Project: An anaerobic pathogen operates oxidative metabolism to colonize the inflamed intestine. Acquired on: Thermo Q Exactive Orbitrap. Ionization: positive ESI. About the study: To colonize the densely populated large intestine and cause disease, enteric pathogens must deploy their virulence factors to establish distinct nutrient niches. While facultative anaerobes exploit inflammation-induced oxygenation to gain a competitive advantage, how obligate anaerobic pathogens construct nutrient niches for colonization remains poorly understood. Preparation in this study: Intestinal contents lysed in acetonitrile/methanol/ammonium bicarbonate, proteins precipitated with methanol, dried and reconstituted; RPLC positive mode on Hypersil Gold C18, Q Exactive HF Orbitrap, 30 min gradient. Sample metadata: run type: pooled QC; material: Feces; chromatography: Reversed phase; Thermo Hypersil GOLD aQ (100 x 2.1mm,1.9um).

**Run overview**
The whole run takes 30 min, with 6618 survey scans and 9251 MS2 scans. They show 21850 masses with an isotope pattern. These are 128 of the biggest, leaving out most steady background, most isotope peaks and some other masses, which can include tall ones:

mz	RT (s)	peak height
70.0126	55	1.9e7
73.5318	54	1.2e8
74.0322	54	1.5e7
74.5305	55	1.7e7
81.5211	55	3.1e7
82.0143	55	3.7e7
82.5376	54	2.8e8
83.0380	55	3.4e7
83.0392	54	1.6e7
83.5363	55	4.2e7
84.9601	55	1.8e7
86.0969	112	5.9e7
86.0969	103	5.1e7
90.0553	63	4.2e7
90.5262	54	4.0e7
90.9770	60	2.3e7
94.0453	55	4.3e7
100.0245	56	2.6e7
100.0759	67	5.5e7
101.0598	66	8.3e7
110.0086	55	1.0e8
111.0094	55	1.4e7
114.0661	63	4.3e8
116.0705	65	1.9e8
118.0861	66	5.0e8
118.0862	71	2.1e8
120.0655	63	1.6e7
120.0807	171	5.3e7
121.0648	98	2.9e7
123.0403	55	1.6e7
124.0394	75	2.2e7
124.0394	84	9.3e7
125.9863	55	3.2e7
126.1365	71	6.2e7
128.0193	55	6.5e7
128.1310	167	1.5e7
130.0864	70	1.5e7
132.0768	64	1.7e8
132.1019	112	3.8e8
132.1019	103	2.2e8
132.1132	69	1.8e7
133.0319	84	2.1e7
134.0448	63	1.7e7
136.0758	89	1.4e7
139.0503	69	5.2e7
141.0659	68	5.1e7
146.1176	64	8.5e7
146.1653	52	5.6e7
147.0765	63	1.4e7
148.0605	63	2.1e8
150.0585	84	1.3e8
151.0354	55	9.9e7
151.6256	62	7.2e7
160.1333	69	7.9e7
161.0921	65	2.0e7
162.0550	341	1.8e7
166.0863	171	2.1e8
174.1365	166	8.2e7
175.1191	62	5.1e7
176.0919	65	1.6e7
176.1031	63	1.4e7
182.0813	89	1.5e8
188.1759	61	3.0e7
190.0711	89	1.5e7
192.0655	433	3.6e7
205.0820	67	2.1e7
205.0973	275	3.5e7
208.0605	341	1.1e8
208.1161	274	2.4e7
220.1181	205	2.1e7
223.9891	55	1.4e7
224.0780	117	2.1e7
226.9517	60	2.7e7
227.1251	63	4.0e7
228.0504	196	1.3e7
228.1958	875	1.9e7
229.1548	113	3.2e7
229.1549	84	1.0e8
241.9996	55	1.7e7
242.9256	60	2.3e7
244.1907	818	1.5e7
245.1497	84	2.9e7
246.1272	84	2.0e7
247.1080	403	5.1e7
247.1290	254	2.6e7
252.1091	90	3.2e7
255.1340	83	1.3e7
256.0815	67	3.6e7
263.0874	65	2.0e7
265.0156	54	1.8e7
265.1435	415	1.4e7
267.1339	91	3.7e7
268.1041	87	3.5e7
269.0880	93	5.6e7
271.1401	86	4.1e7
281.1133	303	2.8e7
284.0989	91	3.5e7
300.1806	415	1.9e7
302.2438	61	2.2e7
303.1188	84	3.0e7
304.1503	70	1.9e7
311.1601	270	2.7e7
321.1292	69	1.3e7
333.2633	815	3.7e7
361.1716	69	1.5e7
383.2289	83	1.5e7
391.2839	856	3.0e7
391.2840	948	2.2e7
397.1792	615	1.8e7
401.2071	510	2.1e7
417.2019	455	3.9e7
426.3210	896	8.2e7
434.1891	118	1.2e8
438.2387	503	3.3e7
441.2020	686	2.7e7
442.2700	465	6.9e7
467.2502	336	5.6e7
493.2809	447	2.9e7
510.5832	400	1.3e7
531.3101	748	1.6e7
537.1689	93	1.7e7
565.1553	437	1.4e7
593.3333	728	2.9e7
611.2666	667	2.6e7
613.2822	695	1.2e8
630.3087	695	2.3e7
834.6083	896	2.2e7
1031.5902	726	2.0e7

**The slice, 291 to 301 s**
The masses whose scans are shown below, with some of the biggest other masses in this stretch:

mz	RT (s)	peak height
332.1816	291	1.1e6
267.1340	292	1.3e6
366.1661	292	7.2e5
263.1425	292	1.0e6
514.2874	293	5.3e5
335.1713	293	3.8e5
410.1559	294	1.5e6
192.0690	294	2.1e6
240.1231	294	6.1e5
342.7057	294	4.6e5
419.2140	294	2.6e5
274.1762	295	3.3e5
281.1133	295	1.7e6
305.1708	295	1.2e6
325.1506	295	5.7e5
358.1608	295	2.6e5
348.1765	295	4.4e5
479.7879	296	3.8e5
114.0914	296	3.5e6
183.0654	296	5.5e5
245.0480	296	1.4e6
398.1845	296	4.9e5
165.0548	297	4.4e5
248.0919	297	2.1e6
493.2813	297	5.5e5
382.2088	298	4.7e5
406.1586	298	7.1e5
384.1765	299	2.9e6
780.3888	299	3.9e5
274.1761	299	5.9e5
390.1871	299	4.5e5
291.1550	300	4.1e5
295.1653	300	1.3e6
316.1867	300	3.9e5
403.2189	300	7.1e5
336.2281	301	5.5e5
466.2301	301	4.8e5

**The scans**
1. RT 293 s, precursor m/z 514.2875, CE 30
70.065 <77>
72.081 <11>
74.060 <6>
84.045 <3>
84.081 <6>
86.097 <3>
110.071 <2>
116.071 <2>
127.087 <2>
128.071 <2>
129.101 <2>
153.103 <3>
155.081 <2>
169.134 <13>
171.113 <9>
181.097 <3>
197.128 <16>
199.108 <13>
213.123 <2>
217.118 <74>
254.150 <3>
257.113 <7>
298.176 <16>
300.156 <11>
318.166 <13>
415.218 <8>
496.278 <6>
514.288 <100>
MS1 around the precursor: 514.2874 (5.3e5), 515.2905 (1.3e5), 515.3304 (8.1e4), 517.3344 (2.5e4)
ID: Likely formula C23H39N5O8 ([M+H]+, ion C23H40N5O8+).
Fragment ions:
70.065 = C4H8N+
72.081 = C4H10N+
74.060 = C3H8NO+
84.045 = C4H6NO+
84.081 = C5H10N+
86.097 = C5H12N+
169.134 = C9H17N2O+
171.113 = C8H15N2O2+
181.097 = C9H13N2O2+
197.128 = C10H17N2O2+
199.108 = C9H15N2O3+
217.118 = C9H17N2O4+
257.113 = C11H17N2O5+
298.176 = C14H24N3O4+
300.156 = C13H22N3O5+
318.166 = C13H24N3O6+
415.218 = C18H31N4O7+
496.278 = C23H38N5O7+
514.288 = precursor
Chance of each structure for C23H39N5O8 [M+H]+:
CC(C)C(N)C(=O)N1CCCC1C(=O)NC(C(=O)N1CCCC1C(=O)NC(C(=O)O)C(C)O)C(C)O (in silico), p=0.19
something else, p=0.81

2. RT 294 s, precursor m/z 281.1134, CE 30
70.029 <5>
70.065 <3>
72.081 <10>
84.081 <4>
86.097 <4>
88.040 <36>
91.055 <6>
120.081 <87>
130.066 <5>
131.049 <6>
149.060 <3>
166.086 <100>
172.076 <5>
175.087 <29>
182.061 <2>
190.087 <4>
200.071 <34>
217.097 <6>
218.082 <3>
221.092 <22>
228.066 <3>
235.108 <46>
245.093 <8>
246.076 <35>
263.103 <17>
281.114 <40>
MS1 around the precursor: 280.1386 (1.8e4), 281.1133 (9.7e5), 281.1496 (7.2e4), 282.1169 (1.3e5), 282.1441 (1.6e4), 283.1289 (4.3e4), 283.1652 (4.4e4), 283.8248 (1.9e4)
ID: C13H16N2O5, seen as [M+H]+. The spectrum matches Asp-Phe, c1ccccc1CC(NC(=O)C(N)CC(=O)O)C(=O)O (MSI level 2).
Fragment ions:
70.029 = C3H4NO+
88.040 = C3H6NO2+
91.055 = C7H7+ benzyl/tropylium
120.081 = C8H10N+ phenylalanine immonium
130.066 = C9H8N+
131.049 = C9H7O+
149.060 = C9H9O2+ (*C(Cc1ccccc1)C(=O)O)
166.086 = C9H12NO2+ (*NC(Cc1ccccc1)C(=O)O)
172.076 = C11H10NO+
175.087 = C10H11N2O+
182.061 = C12H8NO+
190.087 = C11H12NO2+
200.071 = C12H10NO2+
217.097 = C12H13N2O2+
218.082 = C12H12NO3+
221.092 = C11H13N2O3+ (*C(N)C(=O)NC(Cc1ccccc1)C(=O)O)
228.066 = C13H10NO3+
235.108 = C12H15N2O3+
245.093 = C13H13N2O3+
246.076 = C13H12NO4+
263.103 = C13H15N2O4+
281.114 = precursor

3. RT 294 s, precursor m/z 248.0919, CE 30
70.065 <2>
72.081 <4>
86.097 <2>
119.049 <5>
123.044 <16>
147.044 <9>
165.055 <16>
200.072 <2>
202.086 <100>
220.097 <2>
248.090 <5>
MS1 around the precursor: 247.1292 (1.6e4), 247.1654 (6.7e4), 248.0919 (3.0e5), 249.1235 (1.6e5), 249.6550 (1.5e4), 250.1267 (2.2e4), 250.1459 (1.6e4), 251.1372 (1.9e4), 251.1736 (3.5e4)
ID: Likely formula C13H13NO4 ([M+H]+, ion C13H14NO4+).
Fragment ions:
119.049 = C8H7O+
123.044 = C7H7O2+
147.044 = C9H7O2+
165.055 = C9H9O3+
202.086 = C12H12NO2+
248.090 = precursor

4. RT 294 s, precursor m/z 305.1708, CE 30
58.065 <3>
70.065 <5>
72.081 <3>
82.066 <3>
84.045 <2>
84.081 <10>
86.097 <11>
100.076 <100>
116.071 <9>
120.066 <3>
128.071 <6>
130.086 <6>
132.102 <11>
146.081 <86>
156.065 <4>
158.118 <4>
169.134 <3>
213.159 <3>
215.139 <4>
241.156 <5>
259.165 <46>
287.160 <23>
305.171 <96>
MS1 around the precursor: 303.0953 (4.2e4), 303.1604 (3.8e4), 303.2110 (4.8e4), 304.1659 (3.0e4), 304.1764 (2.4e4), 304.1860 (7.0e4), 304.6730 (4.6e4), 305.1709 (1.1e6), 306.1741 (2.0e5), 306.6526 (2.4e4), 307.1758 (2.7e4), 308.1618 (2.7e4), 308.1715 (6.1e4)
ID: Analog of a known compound (CC(NC(C(=O)O)C(C)O)C(=O)O); mass difference +113.0841, +C6H11NO. Likely C13H24N2O6, observed as [M+H]+. The scaffold is a hypothesis.
Fragment ions:
82.066 = C5H8N+
84.081 = C5H10N+
100.076 = C5H10NO+
128.071 = C6H10NO2+
146.081 = C6H12NO3+
156.065 = C7H10NO3+
169.134 = C9H17N2O+
213.159 = C11H21N2O2+
215.139 = C10H19N2O3+
259.165 = C12H23N2O4+
287.160 = C13H23N2O5+
305.171 = precursor

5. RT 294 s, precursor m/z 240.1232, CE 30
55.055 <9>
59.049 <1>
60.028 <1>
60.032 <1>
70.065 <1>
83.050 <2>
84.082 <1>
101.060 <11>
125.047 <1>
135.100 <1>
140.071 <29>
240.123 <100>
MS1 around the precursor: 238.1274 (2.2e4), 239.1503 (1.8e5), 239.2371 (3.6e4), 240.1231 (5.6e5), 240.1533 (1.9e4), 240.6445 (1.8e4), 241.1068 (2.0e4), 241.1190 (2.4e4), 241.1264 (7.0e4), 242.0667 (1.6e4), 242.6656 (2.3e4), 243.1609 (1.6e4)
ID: The ion is C12H18NO4+.
Fragment ions:
55.055 = C4H7+
59.049 = C3H7O+
83.050 = C5H7O+
101.060 = C5H9O2+
140.071 = C7H10NO2+
240.123 = precursor

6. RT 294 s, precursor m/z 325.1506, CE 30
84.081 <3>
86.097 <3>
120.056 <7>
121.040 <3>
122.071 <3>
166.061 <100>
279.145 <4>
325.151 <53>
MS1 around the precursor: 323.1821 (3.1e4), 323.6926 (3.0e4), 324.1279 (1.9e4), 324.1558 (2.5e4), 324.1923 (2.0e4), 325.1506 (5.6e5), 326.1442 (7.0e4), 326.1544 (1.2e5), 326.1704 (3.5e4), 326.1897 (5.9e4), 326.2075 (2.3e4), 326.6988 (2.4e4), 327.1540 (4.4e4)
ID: Ion C14H21N4O5+; neutral C14H20N4O5, RDBE 7; structure open.
Fragment ions:
120.056 = C6H6N3+
166.061 = C7H8N3O2+
325.151 = precursor

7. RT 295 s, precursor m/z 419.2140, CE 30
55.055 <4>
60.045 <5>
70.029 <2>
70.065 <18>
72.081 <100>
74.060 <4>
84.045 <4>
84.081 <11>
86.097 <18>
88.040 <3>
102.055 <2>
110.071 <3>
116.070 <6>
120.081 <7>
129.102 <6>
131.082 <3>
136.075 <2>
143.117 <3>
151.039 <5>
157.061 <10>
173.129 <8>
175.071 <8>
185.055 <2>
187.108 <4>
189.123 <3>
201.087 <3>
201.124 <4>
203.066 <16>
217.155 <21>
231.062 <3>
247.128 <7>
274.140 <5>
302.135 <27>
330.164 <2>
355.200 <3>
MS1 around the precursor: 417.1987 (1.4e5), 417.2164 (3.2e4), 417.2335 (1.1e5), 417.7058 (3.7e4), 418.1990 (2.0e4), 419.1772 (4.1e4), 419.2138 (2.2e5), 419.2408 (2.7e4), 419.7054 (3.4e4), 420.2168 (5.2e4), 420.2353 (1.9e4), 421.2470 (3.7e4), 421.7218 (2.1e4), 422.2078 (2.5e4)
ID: Likely formula C17H30N4O8 ([M+H]+, ion C17H31N4O8+).
Fragment ions:
60.045 = C2H6NO+
70.065 = C4H8N+
72.081 = C4H10N+
74.060 = C3H8NO+
84.081 = C5H10N+
86.097 = C5H12N+
116.070 = C5H10NO2+
120.081 = C8H10N+
129.102 = C6H13N2O+
151.039 = C8H7O3+
157.061 = C6H9N2O3+
173.129 = C8H17N2O2+
175.071 = C6H11N2O4+
187.108 = C8H15N2O3+
201.124 = C9H17N2O3+
203.066 = C7H11N2O5+
217.155 = C10H21N2O3+
247.128 = C10H19N2O5+
274.140 = C11H20N3O5+
302.135 = C12H20N3O6+

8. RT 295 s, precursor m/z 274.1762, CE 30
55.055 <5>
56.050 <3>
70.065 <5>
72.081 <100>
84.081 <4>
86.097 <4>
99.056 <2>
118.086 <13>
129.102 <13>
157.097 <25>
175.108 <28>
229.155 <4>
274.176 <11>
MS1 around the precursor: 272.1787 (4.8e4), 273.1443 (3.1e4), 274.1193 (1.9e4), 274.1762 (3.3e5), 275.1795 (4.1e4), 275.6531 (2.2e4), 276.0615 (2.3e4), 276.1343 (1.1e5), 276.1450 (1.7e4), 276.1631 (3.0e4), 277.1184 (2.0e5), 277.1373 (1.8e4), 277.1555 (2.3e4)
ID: Likely formula C12H23N3O4 ([M+H]+, ion C12H24N3O4+).
Fragment ions:
55.055 = C4H7+
70.065 = C4H8N+
72.081 = C4H10N+
86.097 = C5H12N+
118.086 = C5H12NO2+
129.102 = C6H13N2O+
157.097 = C7H13N2O2+
175.108 = C7H15N2O3+
274.176 = precursor
Chance of each structure for C12H23N3O4 [M+H]+:
Val-Gly-Val, CC(C)C(N)C(=O)NCC(=O)NC(C(=O)O)C(C)C, p=0.39
Gly-Val-Val, CC(C)C(NC(=O)C(NC(=O)CN)C(C)C)C(=O)O, p=0.04
something else, p=0.57

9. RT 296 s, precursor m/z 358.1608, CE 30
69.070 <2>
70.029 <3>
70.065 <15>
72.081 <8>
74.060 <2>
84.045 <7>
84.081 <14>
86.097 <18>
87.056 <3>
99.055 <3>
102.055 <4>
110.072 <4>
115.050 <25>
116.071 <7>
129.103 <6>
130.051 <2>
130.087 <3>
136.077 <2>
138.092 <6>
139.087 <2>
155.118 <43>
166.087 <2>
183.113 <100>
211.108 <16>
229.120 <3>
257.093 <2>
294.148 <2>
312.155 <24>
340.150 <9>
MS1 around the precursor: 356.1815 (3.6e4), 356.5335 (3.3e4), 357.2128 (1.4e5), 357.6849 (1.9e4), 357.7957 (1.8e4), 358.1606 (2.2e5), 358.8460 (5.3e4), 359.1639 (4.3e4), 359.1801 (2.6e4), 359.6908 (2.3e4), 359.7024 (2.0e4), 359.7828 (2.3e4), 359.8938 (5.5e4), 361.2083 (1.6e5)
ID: The ion is C15H24N3O7+.
Fragment ions:
70.065 = C4H8N+
72.081 = C4H10N+
84.045 = C4H6NO+
84.081 = C5H10N+
86.097 = C5H12N+
102.055 = C4H8NO2+
115.050 = C4H7N2O2+
116.071 = C5H10NO2+
129.103 = C6H13N2O+
138.092 = C8H12NO+
155.118 = C8H15N2O+
183.113 = C9H15N2O2+
211.108 = C10H15N2O3+
312.155 = C14H22N3O5+
340.150 = C15H22N3O6+

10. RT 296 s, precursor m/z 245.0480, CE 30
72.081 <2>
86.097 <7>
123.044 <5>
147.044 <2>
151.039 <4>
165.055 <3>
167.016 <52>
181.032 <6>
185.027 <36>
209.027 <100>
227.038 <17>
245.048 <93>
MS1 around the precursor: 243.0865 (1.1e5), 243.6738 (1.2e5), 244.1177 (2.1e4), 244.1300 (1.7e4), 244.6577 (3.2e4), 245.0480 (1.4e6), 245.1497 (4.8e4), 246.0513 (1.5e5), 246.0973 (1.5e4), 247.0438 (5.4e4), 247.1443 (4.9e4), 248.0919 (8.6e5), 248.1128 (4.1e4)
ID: Tentative composition C10H13O5S+.
Fragment ions:
123.044 = C7H7O2+
167.016 = C8H7O2S+
181.032 = C9H9O2S+
185.027 = C8H9O3S+
209.027 = C10H9O3S+
227.038 = C10H11O4S+
245.048 = precursor

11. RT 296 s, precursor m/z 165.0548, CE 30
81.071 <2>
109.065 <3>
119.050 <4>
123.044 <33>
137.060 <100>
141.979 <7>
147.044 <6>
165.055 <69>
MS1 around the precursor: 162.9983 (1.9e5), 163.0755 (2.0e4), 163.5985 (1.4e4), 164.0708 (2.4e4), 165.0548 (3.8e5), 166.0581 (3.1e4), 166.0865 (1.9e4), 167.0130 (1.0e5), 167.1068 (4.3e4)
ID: Elutes with scan 3, which has this ion among its fragments, so it may be a piece formed before the scan. From this scan alone: The ion is C9H9O3+.
Fragment ions:
123.044 = C7H7O2+
137.060 = C8H9O2+
147.044 = C9H7O2+
165.055 = precursor

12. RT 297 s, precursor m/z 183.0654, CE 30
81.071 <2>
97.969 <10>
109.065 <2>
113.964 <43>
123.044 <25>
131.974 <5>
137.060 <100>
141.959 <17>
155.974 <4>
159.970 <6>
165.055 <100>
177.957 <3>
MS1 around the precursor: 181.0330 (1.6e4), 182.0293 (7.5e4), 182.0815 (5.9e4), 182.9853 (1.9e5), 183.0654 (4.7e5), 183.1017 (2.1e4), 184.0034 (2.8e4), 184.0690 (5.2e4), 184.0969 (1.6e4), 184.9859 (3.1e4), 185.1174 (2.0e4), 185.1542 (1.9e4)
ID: [M+H]+ of C9H10O4; best candidate, uncertain: 3,5-Dihydroxyphenylpropionoic acid, O=C(O)CCc1cc(O)cc(O)c1.
Fragment ions:
123.044 = C7H7O2+
137.060 = C8H9O2+
165.055 = C9H9O3+
Chance of each structure for C9H10O4 [M+H]+:
3,5-Dihydroxyphenylpropionoic acid, O=C(O)CCc1cc(O)cc(O)c1, p=0.61
something else, p=0.39

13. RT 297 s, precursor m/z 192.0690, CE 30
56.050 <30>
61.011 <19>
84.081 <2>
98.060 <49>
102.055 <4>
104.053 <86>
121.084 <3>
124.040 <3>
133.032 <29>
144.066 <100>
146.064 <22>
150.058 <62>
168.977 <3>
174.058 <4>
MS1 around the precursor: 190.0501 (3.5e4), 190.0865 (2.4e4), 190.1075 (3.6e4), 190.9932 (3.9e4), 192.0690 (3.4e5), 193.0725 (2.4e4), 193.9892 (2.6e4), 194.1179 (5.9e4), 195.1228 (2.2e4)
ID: [M+H]+ of N-acetyl-dl-methionine (C7H13NO3S); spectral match. CSCCC(N=C(C)O)C(=O)O The isomer CCCC(=O)NC(CS)C(=O)O fits about as well.
Fragment ions:
56.050 = C3H6N+
61.011 = C2H5S+
98.060 = C5H8NO+
102.055 = C4H8NO2+
104.053 = C4H10NS+
133.032 = C5H9O2S+
144.066 = C6H10NO3+
146.064 = C6H12NOS+
150.058 = C5H12NO2S+

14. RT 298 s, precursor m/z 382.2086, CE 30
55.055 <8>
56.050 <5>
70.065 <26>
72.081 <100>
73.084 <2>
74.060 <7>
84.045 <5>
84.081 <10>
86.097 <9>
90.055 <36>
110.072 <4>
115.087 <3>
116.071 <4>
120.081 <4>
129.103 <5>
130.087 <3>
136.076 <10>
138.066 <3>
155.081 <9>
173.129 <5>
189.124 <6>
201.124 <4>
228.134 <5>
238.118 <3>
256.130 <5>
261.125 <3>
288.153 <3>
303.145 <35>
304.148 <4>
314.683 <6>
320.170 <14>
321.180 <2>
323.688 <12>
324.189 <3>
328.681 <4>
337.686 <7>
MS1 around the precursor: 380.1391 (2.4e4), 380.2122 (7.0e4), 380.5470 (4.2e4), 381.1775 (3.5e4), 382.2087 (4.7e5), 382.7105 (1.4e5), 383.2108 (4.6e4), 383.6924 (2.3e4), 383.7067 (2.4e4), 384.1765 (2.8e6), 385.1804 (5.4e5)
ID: The ion is C17H28N5O5+. Another ion of the same compound would help confirm this.
Fragment ions:
55.055 = C4H7+
56.050 = C3H6N+
70.065 = C4H8N+
72.081 = C4H10N+
74.060 = C3H8NO+
84.045 = C4H6NO+
84.081 = C5H10N+
86.097 = C5H12N+
90.055 = C3H8NO2+
110.072 = C5H8N3+
129.103 = C6H13N2O+
136.076 = C8H10NO+
155.081 = C7H11N2O2+
173.129 = C8H17N2O2+
189.124 = C8H17N2O3+
201.124 = C9H17N2O3+
228.134 = C10H18N3O3+
256.130 = C11H18N3O4+
303.145 = C15H19N4O3+

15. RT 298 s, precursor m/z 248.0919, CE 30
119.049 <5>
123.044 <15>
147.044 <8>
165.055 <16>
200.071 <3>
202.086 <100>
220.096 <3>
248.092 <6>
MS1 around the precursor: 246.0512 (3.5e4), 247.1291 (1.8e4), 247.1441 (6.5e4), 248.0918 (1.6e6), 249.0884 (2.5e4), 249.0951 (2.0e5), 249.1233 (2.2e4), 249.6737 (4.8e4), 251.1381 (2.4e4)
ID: Likely formula C13H13NO4 ([M+H]+, ion C13H14NO4+).
Fragment ions:
119.049 = C8H7O+
123.044 = C7H7O2+
147.044 = C9H7O2+
165.055 = C9H9O3+
202.086 = C12H12NO2+
248.092 = precursor

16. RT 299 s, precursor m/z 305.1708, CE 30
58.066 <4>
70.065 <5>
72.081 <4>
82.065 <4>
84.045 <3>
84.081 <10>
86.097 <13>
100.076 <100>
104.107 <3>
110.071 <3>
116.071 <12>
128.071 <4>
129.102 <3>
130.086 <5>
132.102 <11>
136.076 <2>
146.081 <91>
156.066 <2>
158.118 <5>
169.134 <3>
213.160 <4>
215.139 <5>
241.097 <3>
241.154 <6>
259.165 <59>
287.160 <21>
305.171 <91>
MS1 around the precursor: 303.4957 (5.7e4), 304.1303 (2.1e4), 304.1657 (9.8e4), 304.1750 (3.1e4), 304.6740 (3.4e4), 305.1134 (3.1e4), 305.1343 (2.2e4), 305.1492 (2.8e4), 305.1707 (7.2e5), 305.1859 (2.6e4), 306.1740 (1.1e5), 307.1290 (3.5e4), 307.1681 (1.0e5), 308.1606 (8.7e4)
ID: Likely formula C13H24N2O6 ([M+H]+, ion C13H25N2O6+).
Fragment ions:
58.066 = C3H8N+
70.065 = C4H8N+
72.081 = C4H10N+
84.081 = C5H10N+
86.097 = C5H12N+
100.076 = C5H10NO+
116.071 = C5H10NO2+
128.071 = C6H10NO2+
130.086 = C6H12NO2+
132.102 = C6H14NO2+
146.081 = C6H12NO3+
158.118 = C8H16NO2+
215.139 = C10H19N2O3+
241.154 = C12H21N2O3+
259.165 = C12H23N2O4+
287.160 = C13H23N2O5+
305.171 = precursor
Chance of each structure for C13H24N2O6 [M+H]+:
CCC(C)C(NC(=O)C(NC(C)C(=O)O)C(C)O)C(=O)O (in silico), p=0.05
CCC(C)C(NC(=O)C(C)NC(C(=O)O)C(C)O)C(=O)O (in silico), p=0.05
something else, p=0.90

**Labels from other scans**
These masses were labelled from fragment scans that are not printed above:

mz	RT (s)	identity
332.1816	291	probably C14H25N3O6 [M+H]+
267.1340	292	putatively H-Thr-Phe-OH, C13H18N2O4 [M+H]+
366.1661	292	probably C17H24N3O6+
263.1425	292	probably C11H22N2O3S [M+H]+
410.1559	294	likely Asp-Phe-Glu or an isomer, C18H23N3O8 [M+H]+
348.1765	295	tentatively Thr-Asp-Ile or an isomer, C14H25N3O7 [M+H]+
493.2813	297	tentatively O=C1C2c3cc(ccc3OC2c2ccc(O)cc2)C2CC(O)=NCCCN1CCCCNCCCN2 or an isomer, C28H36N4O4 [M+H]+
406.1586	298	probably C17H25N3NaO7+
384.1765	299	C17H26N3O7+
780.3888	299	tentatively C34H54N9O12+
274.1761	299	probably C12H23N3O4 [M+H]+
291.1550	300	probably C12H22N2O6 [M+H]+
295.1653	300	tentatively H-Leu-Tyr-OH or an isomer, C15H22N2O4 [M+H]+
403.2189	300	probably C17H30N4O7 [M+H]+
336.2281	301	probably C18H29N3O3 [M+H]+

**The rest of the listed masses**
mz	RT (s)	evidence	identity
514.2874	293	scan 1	probably C23H39N5O8 [M+H]+
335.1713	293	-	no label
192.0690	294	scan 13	putatively N-acetyl-dl-methionine or an isomer, C7H13NO3S [M+H]+
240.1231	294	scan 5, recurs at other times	C12H18NO4+ (perhaps background, or a peak's tail)
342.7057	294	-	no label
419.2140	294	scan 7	probably C17H30N4O8 [M+H]+
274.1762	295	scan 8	probably C12H23N3O4 [M+H]+
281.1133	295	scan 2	putatively Asp-Phe, C13H16N2O5 [M+H]+
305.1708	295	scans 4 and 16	probably C13H24N2O6 [M+H]+
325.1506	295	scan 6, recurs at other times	C14H21N4O5+ (perhaps background, or a peak's tail)
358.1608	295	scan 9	C15H24N3O7+
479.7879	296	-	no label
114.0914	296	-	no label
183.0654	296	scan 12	tentatively 3,5-Dihydroxyphenylpropionoic acid, C9H10O4 [M+H]+
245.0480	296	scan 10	tentatively C10H13O5S+
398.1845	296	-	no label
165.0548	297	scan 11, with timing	probably [M+H-H2O]+ of the molecule that gives 183.0654 (tentatively 3,5-Dihydroxyphenylpropionoic acid)
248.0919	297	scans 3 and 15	probably C13H13NO4 [M+H]+
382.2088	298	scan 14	probably C17H28N5O5+
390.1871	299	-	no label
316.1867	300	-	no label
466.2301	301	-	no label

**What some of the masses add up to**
- At 296 s, 2 masses probably come from one molecule, tentatively 3,5-Dihydroxyphenylpropionoic acid (C9H10O4): 183.0654 [M+H]+ and 165.0548 [M+H-H2O]+.